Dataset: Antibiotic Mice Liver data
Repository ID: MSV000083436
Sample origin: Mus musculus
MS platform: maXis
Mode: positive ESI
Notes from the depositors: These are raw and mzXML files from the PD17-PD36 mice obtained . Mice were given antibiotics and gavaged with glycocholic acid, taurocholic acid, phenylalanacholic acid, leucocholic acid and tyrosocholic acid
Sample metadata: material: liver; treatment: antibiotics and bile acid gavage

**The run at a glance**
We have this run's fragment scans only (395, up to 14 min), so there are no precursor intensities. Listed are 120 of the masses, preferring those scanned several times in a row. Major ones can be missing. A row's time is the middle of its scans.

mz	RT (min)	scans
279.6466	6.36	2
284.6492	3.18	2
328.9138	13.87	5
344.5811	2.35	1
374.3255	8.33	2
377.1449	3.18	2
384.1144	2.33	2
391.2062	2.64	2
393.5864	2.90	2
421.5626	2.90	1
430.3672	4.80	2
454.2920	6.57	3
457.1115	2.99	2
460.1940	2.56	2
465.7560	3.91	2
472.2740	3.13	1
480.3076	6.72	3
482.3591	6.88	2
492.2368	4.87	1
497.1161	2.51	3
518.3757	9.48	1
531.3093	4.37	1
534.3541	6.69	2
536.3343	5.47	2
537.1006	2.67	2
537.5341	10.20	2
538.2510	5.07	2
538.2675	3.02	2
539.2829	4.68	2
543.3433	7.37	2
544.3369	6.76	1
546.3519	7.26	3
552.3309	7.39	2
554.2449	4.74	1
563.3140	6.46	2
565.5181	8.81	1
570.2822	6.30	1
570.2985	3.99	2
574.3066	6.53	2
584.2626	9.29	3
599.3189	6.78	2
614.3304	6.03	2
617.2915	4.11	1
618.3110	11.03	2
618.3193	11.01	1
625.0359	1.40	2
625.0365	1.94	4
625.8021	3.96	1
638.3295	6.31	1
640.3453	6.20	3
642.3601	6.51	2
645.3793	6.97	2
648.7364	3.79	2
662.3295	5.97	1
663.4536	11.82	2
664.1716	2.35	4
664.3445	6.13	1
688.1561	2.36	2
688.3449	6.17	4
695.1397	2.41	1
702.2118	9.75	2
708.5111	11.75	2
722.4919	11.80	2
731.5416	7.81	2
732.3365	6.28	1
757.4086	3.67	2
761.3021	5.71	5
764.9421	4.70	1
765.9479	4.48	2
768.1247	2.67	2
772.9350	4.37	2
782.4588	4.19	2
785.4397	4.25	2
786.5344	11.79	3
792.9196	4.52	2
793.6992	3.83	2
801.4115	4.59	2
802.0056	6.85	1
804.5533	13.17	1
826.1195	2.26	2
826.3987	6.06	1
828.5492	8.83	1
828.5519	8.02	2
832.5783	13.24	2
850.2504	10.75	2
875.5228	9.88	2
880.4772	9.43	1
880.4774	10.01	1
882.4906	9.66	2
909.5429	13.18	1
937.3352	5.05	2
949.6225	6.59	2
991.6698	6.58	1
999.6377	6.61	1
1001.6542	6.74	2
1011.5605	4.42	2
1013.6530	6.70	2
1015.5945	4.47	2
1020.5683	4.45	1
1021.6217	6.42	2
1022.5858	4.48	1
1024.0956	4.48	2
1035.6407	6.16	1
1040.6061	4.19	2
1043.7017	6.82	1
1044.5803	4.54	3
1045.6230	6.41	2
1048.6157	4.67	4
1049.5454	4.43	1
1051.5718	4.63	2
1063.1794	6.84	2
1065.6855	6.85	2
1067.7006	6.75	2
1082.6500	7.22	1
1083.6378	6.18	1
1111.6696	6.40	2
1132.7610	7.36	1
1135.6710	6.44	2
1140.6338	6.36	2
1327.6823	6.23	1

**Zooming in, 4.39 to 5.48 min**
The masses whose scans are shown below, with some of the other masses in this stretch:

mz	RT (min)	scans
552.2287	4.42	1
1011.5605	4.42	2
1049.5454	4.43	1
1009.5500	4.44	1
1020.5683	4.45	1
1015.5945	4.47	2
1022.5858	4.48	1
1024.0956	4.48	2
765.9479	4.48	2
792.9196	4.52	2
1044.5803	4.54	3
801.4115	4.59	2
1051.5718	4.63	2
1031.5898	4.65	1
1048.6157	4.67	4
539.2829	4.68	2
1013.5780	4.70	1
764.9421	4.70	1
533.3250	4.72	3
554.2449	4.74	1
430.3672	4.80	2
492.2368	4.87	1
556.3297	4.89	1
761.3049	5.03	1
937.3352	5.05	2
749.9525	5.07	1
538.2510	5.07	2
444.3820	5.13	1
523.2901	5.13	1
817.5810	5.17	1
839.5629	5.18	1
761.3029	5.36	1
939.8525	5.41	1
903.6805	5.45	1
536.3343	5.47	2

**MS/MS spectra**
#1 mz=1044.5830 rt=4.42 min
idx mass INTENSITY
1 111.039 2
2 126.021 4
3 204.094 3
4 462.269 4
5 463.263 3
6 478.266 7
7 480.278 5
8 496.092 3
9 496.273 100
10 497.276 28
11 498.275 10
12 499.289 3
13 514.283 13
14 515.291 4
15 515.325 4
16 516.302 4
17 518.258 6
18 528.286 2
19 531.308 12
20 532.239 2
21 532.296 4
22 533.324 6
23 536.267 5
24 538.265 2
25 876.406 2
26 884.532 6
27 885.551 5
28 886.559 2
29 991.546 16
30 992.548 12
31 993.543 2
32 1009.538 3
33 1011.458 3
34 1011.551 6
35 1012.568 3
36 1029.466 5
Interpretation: C52H90N3O14S2+; most likely C26H43NO7S as [2M+NH4]+. No structure assigned. Another ion of the same compound would help confirm this. (p = 0.70).
Peak assignments: 992.548 = C48H86N3O14S2+ (C4H4 lost); 991.546 = C48H85N3O14S2+•

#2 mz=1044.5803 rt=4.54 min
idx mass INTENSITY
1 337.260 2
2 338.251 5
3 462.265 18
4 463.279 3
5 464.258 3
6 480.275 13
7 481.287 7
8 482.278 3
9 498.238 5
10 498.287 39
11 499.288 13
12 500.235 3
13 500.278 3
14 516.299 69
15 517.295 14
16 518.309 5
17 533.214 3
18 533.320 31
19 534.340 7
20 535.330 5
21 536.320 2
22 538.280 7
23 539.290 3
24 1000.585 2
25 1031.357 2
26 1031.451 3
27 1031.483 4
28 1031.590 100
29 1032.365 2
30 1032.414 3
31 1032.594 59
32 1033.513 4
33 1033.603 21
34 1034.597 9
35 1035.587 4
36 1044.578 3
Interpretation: Tentative composition C52H90N3O14S2+. Another ion of the same compound would help confirm this.

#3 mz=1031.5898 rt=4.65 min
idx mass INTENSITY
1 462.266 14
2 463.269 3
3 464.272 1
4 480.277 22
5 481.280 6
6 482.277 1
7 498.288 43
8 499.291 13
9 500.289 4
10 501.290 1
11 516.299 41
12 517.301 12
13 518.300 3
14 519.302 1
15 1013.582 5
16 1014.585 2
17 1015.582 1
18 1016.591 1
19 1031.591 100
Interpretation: Tentative composition C52H91N2O14S2+. (p = 0.84).
Peak assignments: 1031.591 = precursor; 500.289 = C22H46NO9S+; 480.277 = C26H42NO5S+; 462.266 = C26H40NO4S+

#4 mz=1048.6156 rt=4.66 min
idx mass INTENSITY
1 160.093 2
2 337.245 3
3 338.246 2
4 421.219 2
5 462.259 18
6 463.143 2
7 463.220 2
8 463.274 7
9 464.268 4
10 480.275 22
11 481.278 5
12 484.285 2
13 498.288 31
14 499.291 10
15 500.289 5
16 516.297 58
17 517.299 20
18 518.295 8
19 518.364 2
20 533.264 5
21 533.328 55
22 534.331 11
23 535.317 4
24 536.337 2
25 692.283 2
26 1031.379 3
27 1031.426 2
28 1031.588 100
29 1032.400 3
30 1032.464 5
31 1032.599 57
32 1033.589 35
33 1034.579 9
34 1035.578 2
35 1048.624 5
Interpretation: Tentative composition C52H94N3O14S2+. Another ion of the same compound would help confirm this. (p = 0.81).
Peak assignments: 1048.624 = precursor; 1033.589 = C51H91N3O14S2+•; 1032.599 = C52H92N2O14S2+•; 1031.588 = C52H91N2O14S2+ (NH3 lost); 463.274 = C32H35N2O+

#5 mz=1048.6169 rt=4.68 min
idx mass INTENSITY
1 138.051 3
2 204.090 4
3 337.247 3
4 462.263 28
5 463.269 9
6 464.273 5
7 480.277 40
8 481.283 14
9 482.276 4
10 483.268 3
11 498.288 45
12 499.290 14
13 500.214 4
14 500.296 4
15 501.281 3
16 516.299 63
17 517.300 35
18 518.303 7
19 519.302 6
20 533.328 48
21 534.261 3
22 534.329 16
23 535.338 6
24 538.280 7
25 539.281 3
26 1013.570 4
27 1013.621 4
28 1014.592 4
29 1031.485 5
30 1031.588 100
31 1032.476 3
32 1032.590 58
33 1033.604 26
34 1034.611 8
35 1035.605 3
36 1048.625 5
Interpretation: Tentative composition C52H94N3O14S2+. Another ion of the same compound would help confirm this. (p = 0.81).
Peak assignments: 1048.625 = precursor; 1031.588 = C52H91N2O14S2+ (NH3 lost)

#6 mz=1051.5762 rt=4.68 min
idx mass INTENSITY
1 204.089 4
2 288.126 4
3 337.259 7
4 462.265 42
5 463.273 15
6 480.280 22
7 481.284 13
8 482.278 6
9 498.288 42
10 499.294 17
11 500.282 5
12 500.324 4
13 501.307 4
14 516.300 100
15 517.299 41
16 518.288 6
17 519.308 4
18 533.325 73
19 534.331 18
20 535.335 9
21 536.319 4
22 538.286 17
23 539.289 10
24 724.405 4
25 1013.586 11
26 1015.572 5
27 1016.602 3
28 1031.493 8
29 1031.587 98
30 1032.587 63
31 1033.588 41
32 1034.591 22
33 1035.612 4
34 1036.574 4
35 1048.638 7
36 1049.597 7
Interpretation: Tentative composition C54H89N2O14P2+. This spectrum alone may not be enough to confirm it. Much of the strong signal is not assigned to this ion.

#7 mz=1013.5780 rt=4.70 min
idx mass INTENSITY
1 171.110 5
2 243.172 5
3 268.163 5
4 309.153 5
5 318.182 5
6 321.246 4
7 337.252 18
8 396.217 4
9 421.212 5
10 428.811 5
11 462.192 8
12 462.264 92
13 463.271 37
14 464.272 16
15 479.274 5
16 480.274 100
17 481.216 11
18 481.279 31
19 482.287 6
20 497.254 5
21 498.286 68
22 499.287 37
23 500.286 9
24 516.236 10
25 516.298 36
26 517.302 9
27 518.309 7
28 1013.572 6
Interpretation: Tentative composition C52H89N2O13S2+. Another ion of the same compound would help confirm this. (p = 0.76).
Peak assignments: 1013.572 = precursor; 516.298 = C26H46NO7S+; 482.287 = C33H40NS+; 463.271 = C23H43O7S+; 462.264 = C29H36NO4+; 421.212 = C25H29N2O4+; 337.252 = C24H33O+; 309.153 = C13H25O8+

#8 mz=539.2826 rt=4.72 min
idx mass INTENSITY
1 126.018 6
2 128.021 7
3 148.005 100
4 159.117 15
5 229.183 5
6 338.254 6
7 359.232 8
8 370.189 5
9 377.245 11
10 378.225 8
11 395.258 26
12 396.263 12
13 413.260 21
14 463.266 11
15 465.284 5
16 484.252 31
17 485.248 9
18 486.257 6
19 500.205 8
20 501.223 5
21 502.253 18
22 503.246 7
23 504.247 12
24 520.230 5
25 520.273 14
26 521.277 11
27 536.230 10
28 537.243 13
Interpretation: Fragments with one fitting formula: 159.117 C12H15+, 126.018 C5H4NO3+.

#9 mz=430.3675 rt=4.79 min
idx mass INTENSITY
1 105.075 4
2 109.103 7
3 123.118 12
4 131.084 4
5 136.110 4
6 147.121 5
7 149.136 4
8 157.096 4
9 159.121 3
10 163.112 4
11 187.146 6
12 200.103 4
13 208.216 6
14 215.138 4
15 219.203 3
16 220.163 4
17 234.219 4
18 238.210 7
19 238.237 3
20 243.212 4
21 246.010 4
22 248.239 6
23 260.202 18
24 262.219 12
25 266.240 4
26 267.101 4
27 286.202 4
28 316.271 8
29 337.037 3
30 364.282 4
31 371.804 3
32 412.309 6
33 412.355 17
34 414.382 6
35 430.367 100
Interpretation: Tentative composition C28H48NO2+.

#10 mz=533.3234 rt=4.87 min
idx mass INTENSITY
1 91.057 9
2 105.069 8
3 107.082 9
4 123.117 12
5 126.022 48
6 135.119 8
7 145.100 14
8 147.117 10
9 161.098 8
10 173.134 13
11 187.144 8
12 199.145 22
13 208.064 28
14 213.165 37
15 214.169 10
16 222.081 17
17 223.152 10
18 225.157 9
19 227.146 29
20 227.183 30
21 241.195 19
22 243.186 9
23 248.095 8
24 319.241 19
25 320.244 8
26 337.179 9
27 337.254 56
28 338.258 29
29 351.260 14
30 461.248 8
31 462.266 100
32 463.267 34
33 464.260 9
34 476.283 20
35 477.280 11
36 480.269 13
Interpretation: Likely Taurocholic acid, CC(CCC(=O)NCCS(=O)(=O)O)C1CCC2C3C(O)CC4CC(O)CCC4(C)C3CC(O)C12C or a close isomer (C26H45NO7S, [M+NH4]+). (p = 0.76). Class: Steroids and steroid derivatives.
Peak assignments: 462.266 = C26H40NO4S+; 337.254 = C21H37OS+; 337.179 = C14H29N2O5S+; 227.146 = C13H23OS+; 222.081 = C11H14N2OS+•; 208.064 = C7H14NO4S+; 199.145 = C10H19N2O2+; 187.144 = C9H19N2O2+; 161.098 = C8H17OS+; 147.117 = C11H15+; 145.100 = C11H13+; 126.022 = C2H8NO3S+; 123.117 = C9H15+; 91.057 = C4H11S+

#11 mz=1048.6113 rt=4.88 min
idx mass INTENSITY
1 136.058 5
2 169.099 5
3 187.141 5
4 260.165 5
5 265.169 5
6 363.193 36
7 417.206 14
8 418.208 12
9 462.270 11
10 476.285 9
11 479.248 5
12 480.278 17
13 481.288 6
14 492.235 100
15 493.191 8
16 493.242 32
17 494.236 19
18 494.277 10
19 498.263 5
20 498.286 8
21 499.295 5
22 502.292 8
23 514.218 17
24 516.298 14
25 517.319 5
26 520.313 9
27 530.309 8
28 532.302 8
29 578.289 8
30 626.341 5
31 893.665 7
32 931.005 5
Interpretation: Comes out with scan 10, and together they fit one molecule, C26H45NO7S, as [M+NH4]+ there and [2M+NH4]+ here. [2M+NH4]+ of C26H45NO7S; a weak lead is Taurocholic acid, CC(CCC(=O)NCCS(=O)(=O)O)C1CCC2C3C(O)CC4CC(O)CCC4(C)C3CC(O)C12C or something close to it. Another ion of the same compound would help confirm this. (p = 0.67).
Peak assignments: 499.295 = C32H39N2O3+; 363.193 = C16H31N2O5S+; 265.169 = C18H21N2+; 260.165 = C16H22NO2+

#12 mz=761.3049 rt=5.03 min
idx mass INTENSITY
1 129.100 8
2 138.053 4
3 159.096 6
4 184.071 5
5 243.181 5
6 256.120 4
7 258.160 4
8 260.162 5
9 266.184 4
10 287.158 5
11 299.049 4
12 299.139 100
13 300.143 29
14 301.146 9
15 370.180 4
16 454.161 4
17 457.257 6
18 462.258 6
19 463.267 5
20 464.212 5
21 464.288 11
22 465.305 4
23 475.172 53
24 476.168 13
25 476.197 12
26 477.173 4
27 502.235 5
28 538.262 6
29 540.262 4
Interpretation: Tentative composition C39H45N4O12+. (p = 0.69).
Peak assignments: 540.262 = C36H34N3O2+; 476.197 = C30H26N3O3+; 476.168 = C27H26NO7+; 475.172 = C23H27N2O9+; 464.288 = C28H38N3O3+; 464.212 = C20H34NO11+; 462.258 = C24H36N3O6+; 299.139 = C17H19N2O3+; 258.160 = C15H20N3O+; 243.181 = C11H23N4O2+; 184.071 = C7H10N3O3+

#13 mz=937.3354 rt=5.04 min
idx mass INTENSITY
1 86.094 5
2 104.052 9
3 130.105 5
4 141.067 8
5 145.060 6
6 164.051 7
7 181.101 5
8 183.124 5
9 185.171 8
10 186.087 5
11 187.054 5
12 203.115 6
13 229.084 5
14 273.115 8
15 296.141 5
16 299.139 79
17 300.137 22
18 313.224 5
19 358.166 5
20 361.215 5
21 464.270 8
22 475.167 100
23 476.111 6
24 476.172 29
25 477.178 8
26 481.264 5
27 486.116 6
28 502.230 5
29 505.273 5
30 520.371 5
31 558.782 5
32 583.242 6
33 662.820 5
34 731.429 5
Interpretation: [M+H]+ of C45H52N4O18; a weak lead is Bilirubin diglucuronide, C=CC1=C(C)C(=Cc2[nH]c(Cc3[nH]c(C=C4NC(=O)C(C)=C4C=C)c(C)c3CCC(=O)OC3OC(C(=O)O)C(O)C(O)C3O)c(CCC(=O)OC3OC(C(=O)O)C(O)C(O)C3O)c2C)NC1=O or something close to it. (p = 0.52). Class: Tetrapyrroles and derivatives.
Chance of each structure for C45H52N4O18 [M+H]+: Bilirubin diglucuronide, C=CC1=C(C)C(=Cc2[nH]c(Cc3[nH]c(C=C4NC(=O)C(C)=C4C=C)c(C)c3CCC(=O)OC3OC(C(=O)O)C(O)C(O)C3O)c(CCC(=O)OC3OC(C(=O)O)C(O)C(O)C3O)c2C)NC1=O, p=0.30; C=CC1=C(C)C(OC(=O)C2OC(O)C(O)C(O)C2O)=NC1=Cc1[nH]c(Cc2[nH]c(C=C3N=C(OC(=O)C4OC(O)C(O)C(O)C4O)C(C=C)=C3C)c(C)c2CCC(=O)O)c(CCC(=O)O)c1C, p=0.04; other, p=0.66
Peak assignments: 486.116 = C27H20NO8+; 476.111 = C29H18NO6+; 361.215 = C25H29O2+; 300.137 = C21H18NO+; 299.139 = C17H19N2O3+; 229.084 = C14H13O3+; 186.087 = C7H12N3O3+; 183.124 = C8H15N4O+; 181.101 = C14H13+; 145.060 = C5H9N2O3+

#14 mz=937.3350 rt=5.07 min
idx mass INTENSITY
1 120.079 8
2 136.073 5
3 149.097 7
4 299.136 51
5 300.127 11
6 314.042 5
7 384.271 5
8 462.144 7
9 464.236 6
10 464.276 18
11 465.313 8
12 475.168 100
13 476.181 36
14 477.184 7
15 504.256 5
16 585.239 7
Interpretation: Tentative composition C45H53N4O18+. (p = 0.71).
Chance of each structure for C45H52N4O18 [M+H]+: Bilirubin diglucuronide, C=CC1=C(C)C(=Cc2[nH]c(Cc3[nH]c(C=C4NC(=O)C(C)=C4C=C)c(C)c3CCC(=O)OC3OC(C(=O)O)C(O)C(O)C3O)c(CCC(=O)OC3OC(C(=O)O)C(O)C(O)C3O)c2C)NC1=O, p=0.21; other, p=0.79
Peak assignments: 476.181 = C26H26N3O6+; 475.168 = C35H23O2+; 465.313 = C34H41O+; 299.136 = C14H21NO6+•

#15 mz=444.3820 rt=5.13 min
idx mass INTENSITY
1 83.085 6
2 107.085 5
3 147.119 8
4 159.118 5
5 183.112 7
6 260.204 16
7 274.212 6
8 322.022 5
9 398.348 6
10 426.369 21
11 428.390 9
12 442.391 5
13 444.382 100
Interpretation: Fragments with one fitting formula: 107.085 C8H11+, 83.085 C6H11+.

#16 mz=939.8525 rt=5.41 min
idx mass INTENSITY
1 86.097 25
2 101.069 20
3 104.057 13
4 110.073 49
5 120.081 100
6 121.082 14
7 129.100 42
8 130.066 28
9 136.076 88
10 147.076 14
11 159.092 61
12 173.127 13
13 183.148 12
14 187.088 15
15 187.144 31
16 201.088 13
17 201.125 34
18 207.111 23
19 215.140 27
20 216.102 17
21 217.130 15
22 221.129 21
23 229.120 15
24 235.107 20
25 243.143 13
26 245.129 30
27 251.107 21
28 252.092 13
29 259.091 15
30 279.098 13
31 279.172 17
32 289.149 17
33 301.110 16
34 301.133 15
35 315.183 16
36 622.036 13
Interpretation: Fragments with one fitting formula: 147.076 C5H11N2O3+, 120.081 C8H10N+.

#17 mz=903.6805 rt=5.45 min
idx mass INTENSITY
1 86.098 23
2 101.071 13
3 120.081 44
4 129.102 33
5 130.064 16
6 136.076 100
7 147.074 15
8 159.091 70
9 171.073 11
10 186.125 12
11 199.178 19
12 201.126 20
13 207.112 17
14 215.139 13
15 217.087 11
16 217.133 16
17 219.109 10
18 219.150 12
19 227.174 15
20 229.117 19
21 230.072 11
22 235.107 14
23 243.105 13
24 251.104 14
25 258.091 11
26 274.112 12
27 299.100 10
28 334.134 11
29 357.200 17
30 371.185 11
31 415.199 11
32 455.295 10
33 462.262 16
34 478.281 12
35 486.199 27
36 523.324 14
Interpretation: Fragments with one fitting formula: 159.091 C10H11N2+, 130.064 C9H8N+, 129.102 C6H13N2O+, 120.081 C8H10N+, 101.071 C4H9N2O+.

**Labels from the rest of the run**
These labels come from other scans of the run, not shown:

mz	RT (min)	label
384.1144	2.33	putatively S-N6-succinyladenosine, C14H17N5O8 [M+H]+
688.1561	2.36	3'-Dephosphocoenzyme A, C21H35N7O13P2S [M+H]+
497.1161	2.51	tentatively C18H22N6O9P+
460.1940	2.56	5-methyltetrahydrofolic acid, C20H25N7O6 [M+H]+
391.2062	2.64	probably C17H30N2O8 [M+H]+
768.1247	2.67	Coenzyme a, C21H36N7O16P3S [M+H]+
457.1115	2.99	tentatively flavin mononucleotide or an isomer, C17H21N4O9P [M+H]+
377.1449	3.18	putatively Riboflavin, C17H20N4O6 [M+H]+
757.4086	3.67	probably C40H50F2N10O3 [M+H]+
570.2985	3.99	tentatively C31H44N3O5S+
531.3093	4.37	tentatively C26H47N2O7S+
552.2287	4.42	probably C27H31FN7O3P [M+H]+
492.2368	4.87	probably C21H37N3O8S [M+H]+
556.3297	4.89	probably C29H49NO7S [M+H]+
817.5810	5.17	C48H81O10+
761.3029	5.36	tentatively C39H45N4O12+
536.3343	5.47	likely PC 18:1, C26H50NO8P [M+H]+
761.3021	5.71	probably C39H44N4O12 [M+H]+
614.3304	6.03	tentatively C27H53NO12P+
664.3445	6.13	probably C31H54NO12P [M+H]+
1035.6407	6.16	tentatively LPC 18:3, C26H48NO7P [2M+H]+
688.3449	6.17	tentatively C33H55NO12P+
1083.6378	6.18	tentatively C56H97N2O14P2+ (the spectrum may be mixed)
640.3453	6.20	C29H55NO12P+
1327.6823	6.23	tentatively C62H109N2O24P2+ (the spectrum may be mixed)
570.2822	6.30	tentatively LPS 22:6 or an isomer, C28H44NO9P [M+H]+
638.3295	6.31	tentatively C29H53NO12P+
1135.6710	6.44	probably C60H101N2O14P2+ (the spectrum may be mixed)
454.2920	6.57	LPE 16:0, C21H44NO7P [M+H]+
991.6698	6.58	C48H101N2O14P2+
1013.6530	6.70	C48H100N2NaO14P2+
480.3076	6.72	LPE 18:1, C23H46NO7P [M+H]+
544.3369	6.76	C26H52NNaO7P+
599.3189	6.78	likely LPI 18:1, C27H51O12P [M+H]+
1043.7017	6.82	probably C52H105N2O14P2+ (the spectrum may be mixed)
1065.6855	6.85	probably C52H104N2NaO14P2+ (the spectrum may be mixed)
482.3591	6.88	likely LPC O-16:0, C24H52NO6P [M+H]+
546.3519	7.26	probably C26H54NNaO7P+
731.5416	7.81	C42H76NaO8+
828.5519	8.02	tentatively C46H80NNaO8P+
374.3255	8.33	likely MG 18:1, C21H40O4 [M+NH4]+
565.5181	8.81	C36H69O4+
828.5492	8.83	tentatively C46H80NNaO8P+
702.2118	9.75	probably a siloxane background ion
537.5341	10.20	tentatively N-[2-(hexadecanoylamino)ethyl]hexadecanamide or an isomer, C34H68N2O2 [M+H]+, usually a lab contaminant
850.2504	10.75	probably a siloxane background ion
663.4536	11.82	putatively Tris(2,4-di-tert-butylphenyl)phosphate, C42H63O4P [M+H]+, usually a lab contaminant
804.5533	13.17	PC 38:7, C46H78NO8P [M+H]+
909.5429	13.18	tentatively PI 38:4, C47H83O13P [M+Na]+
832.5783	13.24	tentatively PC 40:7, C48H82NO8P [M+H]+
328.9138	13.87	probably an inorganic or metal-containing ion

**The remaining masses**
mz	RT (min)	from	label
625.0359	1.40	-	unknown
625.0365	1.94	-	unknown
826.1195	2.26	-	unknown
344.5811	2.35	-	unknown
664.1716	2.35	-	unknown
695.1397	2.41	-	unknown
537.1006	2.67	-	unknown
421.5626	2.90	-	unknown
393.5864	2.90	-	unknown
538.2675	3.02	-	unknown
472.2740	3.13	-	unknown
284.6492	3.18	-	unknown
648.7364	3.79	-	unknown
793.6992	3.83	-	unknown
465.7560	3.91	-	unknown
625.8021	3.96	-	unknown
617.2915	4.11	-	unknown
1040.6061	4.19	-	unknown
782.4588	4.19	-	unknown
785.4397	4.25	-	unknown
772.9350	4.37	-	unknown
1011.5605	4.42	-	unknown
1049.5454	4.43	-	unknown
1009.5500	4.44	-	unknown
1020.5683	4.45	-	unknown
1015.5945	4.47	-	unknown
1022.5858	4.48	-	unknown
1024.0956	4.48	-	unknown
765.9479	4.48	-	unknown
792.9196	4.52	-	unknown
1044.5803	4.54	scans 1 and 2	probably C26H43NO7S [2M+NH4]+
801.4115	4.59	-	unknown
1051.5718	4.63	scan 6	tentatively C54H89N2O14P2+ (the spectrum may be mixed)
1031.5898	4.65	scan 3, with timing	probably [2M+H]+ of the molecule that gives 533.3250 (likely Taurocholic acid or an isomer)
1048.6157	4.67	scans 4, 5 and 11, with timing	probably [2M+NH4]+ of the molecule that gives 533.3250 (likely Taurocholic acid or an isomer)
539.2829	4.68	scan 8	unknown
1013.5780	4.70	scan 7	tentatively C52H89N2O13S2+
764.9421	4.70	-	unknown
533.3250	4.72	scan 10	likely Taurocholic acid or an isomer, C26H45NO7S [M+NH4]+
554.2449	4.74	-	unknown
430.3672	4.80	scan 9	tentatively C28H48NO2+
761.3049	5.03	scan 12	tentatively C39H45N4O12+
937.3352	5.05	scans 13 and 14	tentatively Bilirubin diglucuronide or an isomer, C45H52N4O18 [M+H]+
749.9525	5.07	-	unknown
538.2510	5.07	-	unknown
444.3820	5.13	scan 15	unknown
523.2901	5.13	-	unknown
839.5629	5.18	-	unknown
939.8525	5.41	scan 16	unknown
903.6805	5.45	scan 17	unknown
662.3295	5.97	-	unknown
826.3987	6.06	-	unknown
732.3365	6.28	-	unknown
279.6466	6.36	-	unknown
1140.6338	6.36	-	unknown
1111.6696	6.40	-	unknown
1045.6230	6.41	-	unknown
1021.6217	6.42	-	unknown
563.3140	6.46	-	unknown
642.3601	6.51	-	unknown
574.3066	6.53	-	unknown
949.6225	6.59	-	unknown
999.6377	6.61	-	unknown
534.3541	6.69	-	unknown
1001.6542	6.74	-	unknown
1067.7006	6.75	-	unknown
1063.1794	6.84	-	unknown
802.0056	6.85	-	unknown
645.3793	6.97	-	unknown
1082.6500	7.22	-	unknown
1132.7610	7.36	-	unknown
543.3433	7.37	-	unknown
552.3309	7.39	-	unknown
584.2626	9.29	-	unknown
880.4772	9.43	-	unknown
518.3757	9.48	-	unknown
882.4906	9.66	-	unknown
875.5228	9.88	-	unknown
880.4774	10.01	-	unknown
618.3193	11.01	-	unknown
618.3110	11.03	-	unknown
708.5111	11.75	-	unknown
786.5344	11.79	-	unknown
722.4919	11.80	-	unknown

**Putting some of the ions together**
- At 4.72 min, 3 masses probably come from one molecule, likely Taurocholic acid or an isomer (C26H45NO7S): 533.3250 [M+NH4]+, 1031.5898 [2M+H]+ and 1048.6157 [2M+NH4]+.